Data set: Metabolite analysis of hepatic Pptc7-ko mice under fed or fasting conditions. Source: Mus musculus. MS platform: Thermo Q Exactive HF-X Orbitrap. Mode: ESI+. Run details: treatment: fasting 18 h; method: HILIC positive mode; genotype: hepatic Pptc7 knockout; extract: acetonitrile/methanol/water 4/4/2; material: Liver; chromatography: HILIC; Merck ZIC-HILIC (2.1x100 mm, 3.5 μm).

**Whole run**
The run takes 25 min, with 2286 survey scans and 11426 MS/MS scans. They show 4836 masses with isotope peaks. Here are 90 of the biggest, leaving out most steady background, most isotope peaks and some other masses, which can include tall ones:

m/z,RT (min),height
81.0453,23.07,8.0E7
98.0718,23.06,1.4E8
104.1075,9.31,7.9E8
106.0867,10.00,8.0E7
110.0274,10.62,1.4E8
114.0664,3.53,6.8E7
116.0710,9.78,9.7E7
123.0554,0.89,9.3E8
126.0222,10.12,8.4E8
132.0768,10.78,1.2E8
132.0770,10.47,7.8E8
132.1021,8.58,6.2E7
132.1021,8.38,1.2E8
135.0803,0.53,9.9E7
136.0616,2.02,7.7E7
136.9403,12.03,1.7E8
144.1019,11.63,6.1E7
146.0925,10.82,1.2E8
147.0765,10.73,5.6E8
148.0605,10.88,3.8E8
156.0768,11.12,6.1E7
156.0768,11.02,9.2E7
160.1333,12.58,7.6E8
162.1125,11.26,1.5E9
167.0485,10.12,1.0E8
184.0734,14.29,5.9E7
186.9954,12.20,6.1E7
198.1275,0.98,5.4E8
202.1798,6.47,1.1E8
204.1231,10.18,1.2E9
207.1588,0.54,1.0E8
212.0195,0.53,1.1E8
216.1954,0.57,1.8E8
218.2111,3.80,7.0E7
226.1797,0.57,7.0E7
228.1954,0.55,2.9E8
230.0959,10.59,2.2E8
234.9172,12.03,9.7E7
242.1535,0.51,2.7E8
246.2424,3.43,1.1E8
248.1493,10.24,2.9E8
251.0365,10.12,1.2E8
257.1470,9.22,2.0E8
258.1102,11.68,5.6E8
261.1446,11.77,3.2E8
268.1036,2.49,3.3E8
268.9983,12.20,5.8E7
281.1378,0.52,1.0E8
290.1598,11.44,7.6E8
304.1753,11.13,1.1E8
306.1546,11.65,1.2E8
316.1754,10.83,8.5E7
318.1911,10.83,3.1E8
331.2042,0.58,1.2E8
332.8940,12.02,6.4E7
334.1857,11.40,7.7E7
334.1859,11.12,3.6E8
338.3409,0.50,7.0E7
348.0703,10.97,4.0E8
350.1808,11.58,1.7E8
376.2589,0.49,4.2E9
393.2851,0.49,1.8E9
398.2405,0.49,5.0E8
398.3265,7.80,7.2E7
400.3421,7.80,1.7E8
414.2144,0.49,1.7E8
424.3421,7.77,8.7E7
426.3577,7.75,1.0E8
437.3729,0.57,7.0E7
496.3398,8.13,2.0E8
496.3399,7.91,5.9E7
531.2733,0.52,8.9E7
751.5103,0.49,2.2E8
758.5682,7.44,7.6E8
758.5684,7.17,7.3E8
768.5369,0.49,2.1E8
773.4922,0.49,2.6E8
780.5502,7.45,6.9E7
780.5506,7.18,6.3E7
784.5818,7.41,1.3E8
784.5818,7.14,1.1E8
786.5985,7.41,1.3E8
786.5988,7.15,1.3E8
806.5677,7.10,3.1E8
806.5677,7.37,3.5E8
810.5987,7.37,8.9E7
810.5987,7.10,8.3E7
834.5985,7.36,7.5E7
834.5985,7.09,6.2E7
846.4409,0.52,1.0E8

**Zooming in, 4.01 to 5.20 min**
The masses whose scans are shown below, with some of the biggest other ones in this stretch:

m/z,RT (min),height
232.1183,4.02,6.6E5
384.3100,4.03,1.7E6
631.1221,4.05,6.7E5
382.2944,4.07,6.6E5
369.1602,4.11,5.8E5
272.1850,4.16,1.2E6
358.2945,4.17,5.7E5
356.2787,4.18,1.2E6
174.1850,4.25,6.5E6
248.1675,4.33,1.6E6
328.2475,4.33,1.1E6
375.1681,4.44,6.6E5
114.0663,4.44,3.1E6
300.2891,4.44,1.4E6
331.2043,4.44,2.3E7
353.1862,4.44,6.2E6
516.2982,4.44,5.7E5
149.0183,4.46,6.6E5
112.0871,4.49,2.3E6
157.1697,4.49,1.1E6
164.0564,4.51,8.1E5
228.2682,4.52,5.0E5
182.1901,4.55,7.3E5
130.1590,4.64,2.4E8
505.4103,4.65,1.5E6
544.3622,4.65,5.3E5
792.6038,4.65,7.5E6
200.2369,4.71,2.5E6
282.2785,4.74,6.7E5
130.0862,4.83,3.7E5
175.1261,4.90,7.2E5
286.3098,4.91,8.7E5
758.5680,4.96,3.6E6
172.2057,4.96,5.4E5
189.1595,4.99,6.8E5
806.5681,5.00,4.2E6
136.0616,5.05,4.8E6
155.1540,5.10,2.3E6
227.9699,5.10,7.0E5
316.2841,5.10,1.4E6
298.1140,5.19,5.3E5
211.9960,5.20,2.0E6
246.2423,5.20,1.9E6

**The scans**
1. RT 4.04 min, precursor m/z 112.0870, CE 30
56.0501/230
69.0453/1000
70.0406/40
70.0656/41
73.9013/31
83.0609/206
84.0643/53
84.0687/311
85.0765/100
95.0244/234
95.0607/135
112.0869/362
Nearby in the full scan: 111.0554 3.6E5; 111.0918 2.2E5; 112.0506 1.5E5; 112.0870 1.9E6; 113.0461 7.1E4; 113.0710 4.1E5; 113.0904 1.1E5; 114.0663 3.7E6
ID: Assigned ions: 95.0607 C5H7N2+, 83.0609 C4H7N2+, 69.0453 C3H5N2+, 56.0501 C3H6N+. Likely formula C5H9N3 ([M+H]+, ion C5H10N3+).
Ranked candidates for C5H9N3 [M+H]+:
- 2-(1H-Imidazol-1-yl)ethanamine, NCCn1ccnc1: 0.14
- something else: 0.86

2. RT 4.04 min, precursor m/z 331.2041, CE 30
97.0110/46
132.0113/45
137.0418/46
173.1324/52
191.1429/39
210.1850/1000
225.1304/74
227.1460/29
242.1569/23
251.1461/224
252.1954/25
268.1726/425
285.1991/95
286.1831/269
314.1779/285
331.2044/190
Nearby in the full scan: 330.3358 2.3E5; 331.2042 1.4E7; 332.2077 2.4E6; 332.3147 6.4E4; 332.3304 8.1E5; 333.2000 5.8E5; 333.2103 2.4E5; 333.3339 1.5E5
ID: Peaks explained: 314.1779 C16H28NO3S+, 286.1831 C15H28NO2S+, 268.1726 C15H26NOS+, 210.1850 C13H24NO+. The ion is C16H31N2O3S+. Likely class: Carboxylic acids and derivatives.

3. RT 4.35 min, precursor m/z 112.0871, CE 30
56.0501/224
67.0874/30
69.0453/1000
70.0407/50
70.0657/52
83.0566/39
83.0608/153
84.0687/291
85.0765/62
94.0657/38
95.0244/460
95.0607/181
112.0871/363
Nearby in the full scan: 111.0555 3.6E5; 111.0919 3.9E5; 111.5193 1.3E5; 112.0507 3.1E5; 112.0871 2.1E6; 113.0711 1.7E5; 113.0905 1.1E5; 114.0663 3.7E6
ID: Fragment formulas: 95.0607 C5H7N2+, 85.0765 C4H9N2+, 83.0608 C4H7N2+, 70.0657 C4H8N+, 69.0453 C3H5N2+, 56.0501 C3H6N+. Tentatively Histamine, NCCc1c[nH]cn1 (C5H9N3, [M+H]+).
Ranked candidates for C5H9N3 [M+H]+:
- Histamine, NCCc1c[nH]cn1: 0.64
- something else: 0.36

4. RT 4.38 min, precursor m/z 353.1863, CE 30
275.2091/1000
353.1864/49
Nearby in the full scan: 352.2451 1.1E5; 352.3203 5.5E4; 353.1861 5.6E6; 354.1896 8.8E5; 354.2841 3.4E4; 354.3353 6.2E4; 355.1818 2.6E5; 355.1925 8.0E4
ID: This mass peaks at the same time as that of scan 2, and the two masses fit one molecule, C16H30N2O3S, as [M+H]+ there and [M+Na]+ here. The ion is then C16H30N2NaO3S+.

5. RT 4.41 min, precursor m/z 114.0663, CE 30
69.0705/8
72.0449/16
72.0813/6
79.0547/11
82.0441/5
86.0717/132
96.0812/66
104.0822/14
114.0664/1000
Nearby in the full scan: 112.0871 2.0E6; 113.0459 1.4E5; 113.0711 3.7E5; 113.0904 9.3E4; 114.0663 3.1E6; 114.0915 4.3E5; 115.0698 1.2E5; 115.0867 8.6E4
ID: Fragments: 86.0717 C3H8N3+, 72.0449 C3H6NO+. Likely Creatinine, CN1CC(=O)NC1=N (C4H7N3O, [M+H]+).
Ranked candidates:
- Creatinine, CN1CC(=O)NC1=N as [M+H]+: 0.76
- Creatine, CN(CC(=O)O)C(=N)N as [M+H-H2O]+: 0.05
- something else: 0.19

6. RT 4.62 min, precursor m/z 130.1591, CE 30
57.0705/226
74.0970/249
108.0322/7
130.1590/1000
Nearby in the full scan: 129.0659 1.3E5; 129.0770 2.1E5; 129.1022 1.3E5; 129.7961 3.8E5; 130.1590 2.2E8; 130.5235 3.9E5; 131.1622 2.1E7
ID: Fragments: 74.0970 C4H12N+, 57.0705 C4H9+. The ion is C8H20N+. Likely class: Organonitrogen compounds.

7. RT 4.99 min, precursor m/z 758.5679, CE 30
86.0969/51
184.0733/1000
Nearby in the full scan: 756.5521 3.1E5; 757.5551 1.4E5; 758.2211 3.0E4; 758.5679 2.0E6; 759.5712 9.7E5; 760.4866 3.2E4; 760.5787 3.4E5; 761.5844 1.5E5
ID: Peaks explained: 184.0733 C5H15NO4P+, 86.0969 C5H12N+. Lipid PC 34:2 (C42H80NO8P, [M+H]+); chains and positions are not fixed.

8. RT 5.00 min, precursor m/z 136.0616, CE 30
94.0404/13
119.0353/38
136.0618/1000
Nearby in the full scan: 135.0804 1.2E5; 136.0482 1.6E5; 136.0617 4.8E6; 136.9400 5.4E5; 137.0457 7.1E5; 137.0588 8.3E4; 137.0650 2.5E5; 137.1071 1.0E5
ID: Assigned ions: 119.0353 C5H3N4+, 94.0404 C4H4N3+. The ion is C5H6N5+. May be an in-source fragment.

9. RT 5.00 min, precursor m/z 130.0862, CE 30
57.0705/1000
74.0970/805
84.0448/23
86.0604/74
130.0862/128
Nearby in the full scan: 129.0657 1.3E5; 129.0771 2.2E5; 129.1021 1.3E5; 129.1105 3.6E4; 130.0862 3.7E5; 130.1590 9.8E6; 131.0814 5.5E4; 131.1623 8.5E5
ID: Peaks explained: 86.0604 C4H8NO+, 74.0970 C4H12N+, 57.0705 C4H9+. Likely formula C6H11NO2 ([M+H]+, ion C6H12NO2+).
Ranked candidates for C6H11NO2 [M+H]+:
- Pipecolic acid, O=C(O)C1CCCCN1: 0.21
- N-(2-methylpropyl)-2-oxoacetamide, CC(C)CNC(=O)C=O: 0.04
- something else: 0.75

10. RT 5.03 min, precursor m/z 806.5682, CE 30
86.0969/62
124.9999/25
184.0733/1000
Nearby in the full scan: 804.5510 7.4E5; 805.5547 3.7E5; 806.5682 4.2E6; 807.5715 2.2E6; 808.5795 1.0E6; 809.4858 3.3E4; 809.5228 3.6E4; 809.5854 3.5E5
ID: Fragment formulas: 184.0733 C5H15NO4P+, 86.0969 C5H12N+. Lipid: PC 38:6 (C46H80NO8P, [M+H]+). Sum composition; the individual chains are not resolved.

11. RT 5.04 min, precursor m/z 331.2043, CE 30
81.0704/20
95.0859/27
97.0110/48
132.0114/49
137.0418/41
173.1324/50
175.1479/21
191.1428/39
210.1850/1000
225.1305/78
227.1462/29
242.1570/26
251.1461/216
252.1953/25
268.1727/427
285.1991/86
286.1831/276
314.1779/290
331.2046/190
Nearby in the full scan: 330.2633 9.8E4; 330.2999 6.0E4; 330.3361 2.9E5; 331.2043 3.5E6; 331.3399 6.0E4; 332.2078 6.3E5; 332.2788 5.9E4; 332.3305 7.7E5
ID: The ion is C16H31N2O3S+. Likely class: Carboxylic acids and derivatives.

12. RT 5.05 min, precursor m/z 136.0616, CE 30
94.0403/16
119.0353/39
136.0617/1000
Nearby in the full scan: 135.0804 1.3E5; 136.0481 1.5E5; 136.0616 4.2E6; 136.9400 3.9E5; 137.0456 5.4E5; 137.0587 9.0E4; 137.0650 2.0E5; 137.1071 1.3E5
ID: Assigned ions: 119.0353 C5H3N4+, 94.0403 C4H4N3+. The ion is C5H6N5+. May be an in-source fragment.

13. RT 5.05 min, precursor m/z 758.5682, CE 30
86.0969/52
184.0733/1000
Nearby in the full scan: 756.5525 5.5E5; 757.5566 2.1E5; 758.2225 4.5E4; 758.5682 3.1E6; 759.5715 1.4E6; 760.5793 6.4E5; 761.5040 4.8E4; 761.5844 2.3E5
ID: Peaks explained: 184.0733 C5H15NO4P+, 86.0969 C5H12N+. Lipid PC 34:2 (C42H80NO8P, [M+H]+); chains and positions are not fixed.

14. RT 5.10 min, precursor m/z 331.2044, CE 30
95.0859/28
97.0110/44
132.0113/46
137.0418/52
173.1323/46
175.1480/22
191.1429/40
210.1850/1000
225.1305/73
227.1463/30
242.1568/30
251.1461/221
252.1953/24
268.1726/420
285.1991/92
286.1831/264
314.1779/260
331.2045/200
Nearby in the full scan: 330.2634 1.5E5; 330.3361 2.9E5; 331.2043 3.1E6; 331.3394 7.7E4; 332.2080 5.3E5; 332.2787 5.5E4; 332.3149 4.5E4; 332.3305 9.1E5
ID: Assigned ions: 314.1779 C16H28NO3S+, 286.1831 C15H28NO2S+, 285.1991 C15H29N2OS+, 268.1726 C15H26NOS+, 251.1461 C15H23OS+, 210.1850 C13H24NO+. The ion is C16H31N2O3S+. Likely class: Carboxylic acids and derivatives.

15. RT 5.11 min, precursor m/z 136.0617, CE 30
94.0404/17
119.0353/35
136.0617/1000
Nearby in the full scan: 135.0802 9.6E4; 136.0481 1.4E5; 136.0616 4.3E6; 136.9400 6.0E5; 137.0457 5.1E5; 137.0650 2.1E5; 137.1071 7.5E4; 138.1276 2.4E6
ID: Assigned product ions: 119.0353 C5H3N4+, 94.0404 C4H4N3+. The ion is C5H6N5+. May be an in-source fragment.

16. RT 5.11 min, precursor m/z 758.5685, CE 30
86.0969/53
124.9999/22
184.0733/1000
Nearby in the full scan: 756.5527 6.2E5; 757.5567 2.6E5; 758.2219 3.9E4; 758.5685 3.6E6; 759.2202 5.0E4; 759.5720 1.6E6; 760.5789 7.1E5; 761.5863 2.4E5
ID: Fragments: 184.0733 C5H15NO4P+, 86.0969 C5H12N+. Lipid PC 34:2 (C42H80NO8P, [M+H]+); chains and positions are not fixed.

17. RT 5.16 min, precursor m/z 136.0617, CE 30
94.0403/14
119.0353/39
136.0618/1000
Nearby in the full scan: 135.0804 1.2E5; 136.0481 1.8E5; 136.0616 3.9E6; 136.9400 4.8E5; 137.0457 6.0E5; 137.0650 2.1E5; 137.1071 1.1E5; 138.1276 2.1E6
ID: Assigned product ions: 119.0353 C5H3N4+, 94.0403 C4H4N3+. The ion is C5H6N5+. May be an in-source fragment.

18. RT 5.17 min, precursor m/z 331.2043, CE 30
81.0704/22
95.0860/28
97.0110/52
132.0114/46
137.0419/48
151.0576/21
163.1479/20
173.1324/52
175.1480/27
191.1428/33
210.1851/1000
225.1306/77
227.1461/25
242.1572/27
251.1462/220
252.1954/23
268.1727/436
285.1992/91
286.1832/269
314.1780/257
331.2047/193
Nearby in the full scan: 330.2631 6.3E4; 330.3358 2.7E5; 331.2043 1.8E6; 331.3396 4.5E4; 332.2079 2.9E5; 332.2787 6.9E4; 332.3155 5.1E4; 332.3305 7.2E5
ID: Fragments: 314.1780 C16H28NO3S+, 286.1832 C15H28NO2S+, 268.1727 C15H26NOS+, 210.1851 C13H24NO+. The ion is C16H31N2O3S+. Likely class: Carboxylic acids and derivatives.

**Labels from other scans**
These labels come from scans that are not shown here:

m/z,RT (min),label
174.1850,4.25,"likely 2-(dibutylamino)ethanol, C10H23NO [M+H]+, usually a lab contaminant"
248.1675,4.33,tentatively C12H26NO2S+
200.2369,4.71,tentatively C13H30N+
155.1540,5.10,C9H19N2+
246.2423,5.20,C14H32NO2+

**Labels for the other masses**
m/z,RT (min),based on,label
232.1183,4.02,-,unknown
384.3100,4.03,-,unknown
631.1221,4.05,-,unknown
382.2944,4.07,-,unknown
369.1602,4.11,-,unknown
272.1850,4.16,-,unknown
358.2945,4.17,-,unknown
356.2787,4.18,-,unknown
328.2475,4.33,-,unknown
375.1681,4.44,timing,probably [M+2Na-H]+ of the molecule that gives 331.2043 (C16H30N2O3S)
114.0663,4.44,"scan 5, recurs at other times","likely Creatinine, C4H7N3O [M+H]+ (perhaps background, or a peak's tail)"
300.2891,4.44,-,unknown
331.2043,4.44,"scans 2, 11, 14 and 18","C16H31N2O3S+, which with 353.1862 and 375.1681 fits [M+H]+ of C16H30N2O3S"
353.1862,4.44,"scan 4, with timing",probably [M+Na]+ of the molecule that gives 331.2043 (C16H30N2O3S)
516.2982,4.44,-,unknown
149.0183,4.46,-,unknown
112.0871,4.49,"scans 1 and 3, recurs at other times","tentatively Histamine, C5H9N3 [M+H]+ (perhaps background, or a peak's tail)"
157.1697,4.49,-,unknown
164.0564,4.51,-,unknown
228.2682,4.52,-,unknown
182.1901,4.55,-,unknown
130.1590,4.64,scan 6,C8H20N+
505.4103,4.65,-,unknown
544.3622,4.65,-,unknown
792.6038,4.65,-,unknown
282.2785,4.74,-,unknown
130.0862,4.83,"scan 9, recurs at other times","probably C6H11NO2 [M+H]+ (perhaps background, or a peak's tail)"
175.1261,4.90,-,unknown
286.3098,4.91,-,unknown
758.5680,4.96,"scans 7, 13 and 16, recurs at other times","PC 34:2, C42H80NO8P [M+H]+ (perhaps background, or a peak's tail)"
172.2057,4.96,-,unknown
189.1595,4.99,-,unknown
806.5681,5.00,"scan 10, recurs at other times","PC 38:6, C46H80NO8P [M+H]+ (perhaps background, or a peak's tail)"
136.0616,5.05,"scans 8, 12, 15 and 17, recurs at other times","C5H6N5+ (perhaps background, or a peak's tail)"
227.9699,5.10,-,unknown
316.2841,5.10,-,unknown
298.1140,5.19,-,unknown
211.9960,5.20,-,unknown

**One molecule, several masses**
- At 4.44 min, 3 masses probably come from one molecule, C16H30N2O3S: 331.2043 [M+H]+, 353.1862 [M+Na]+ and 375.1681 [M+2Na-H]+.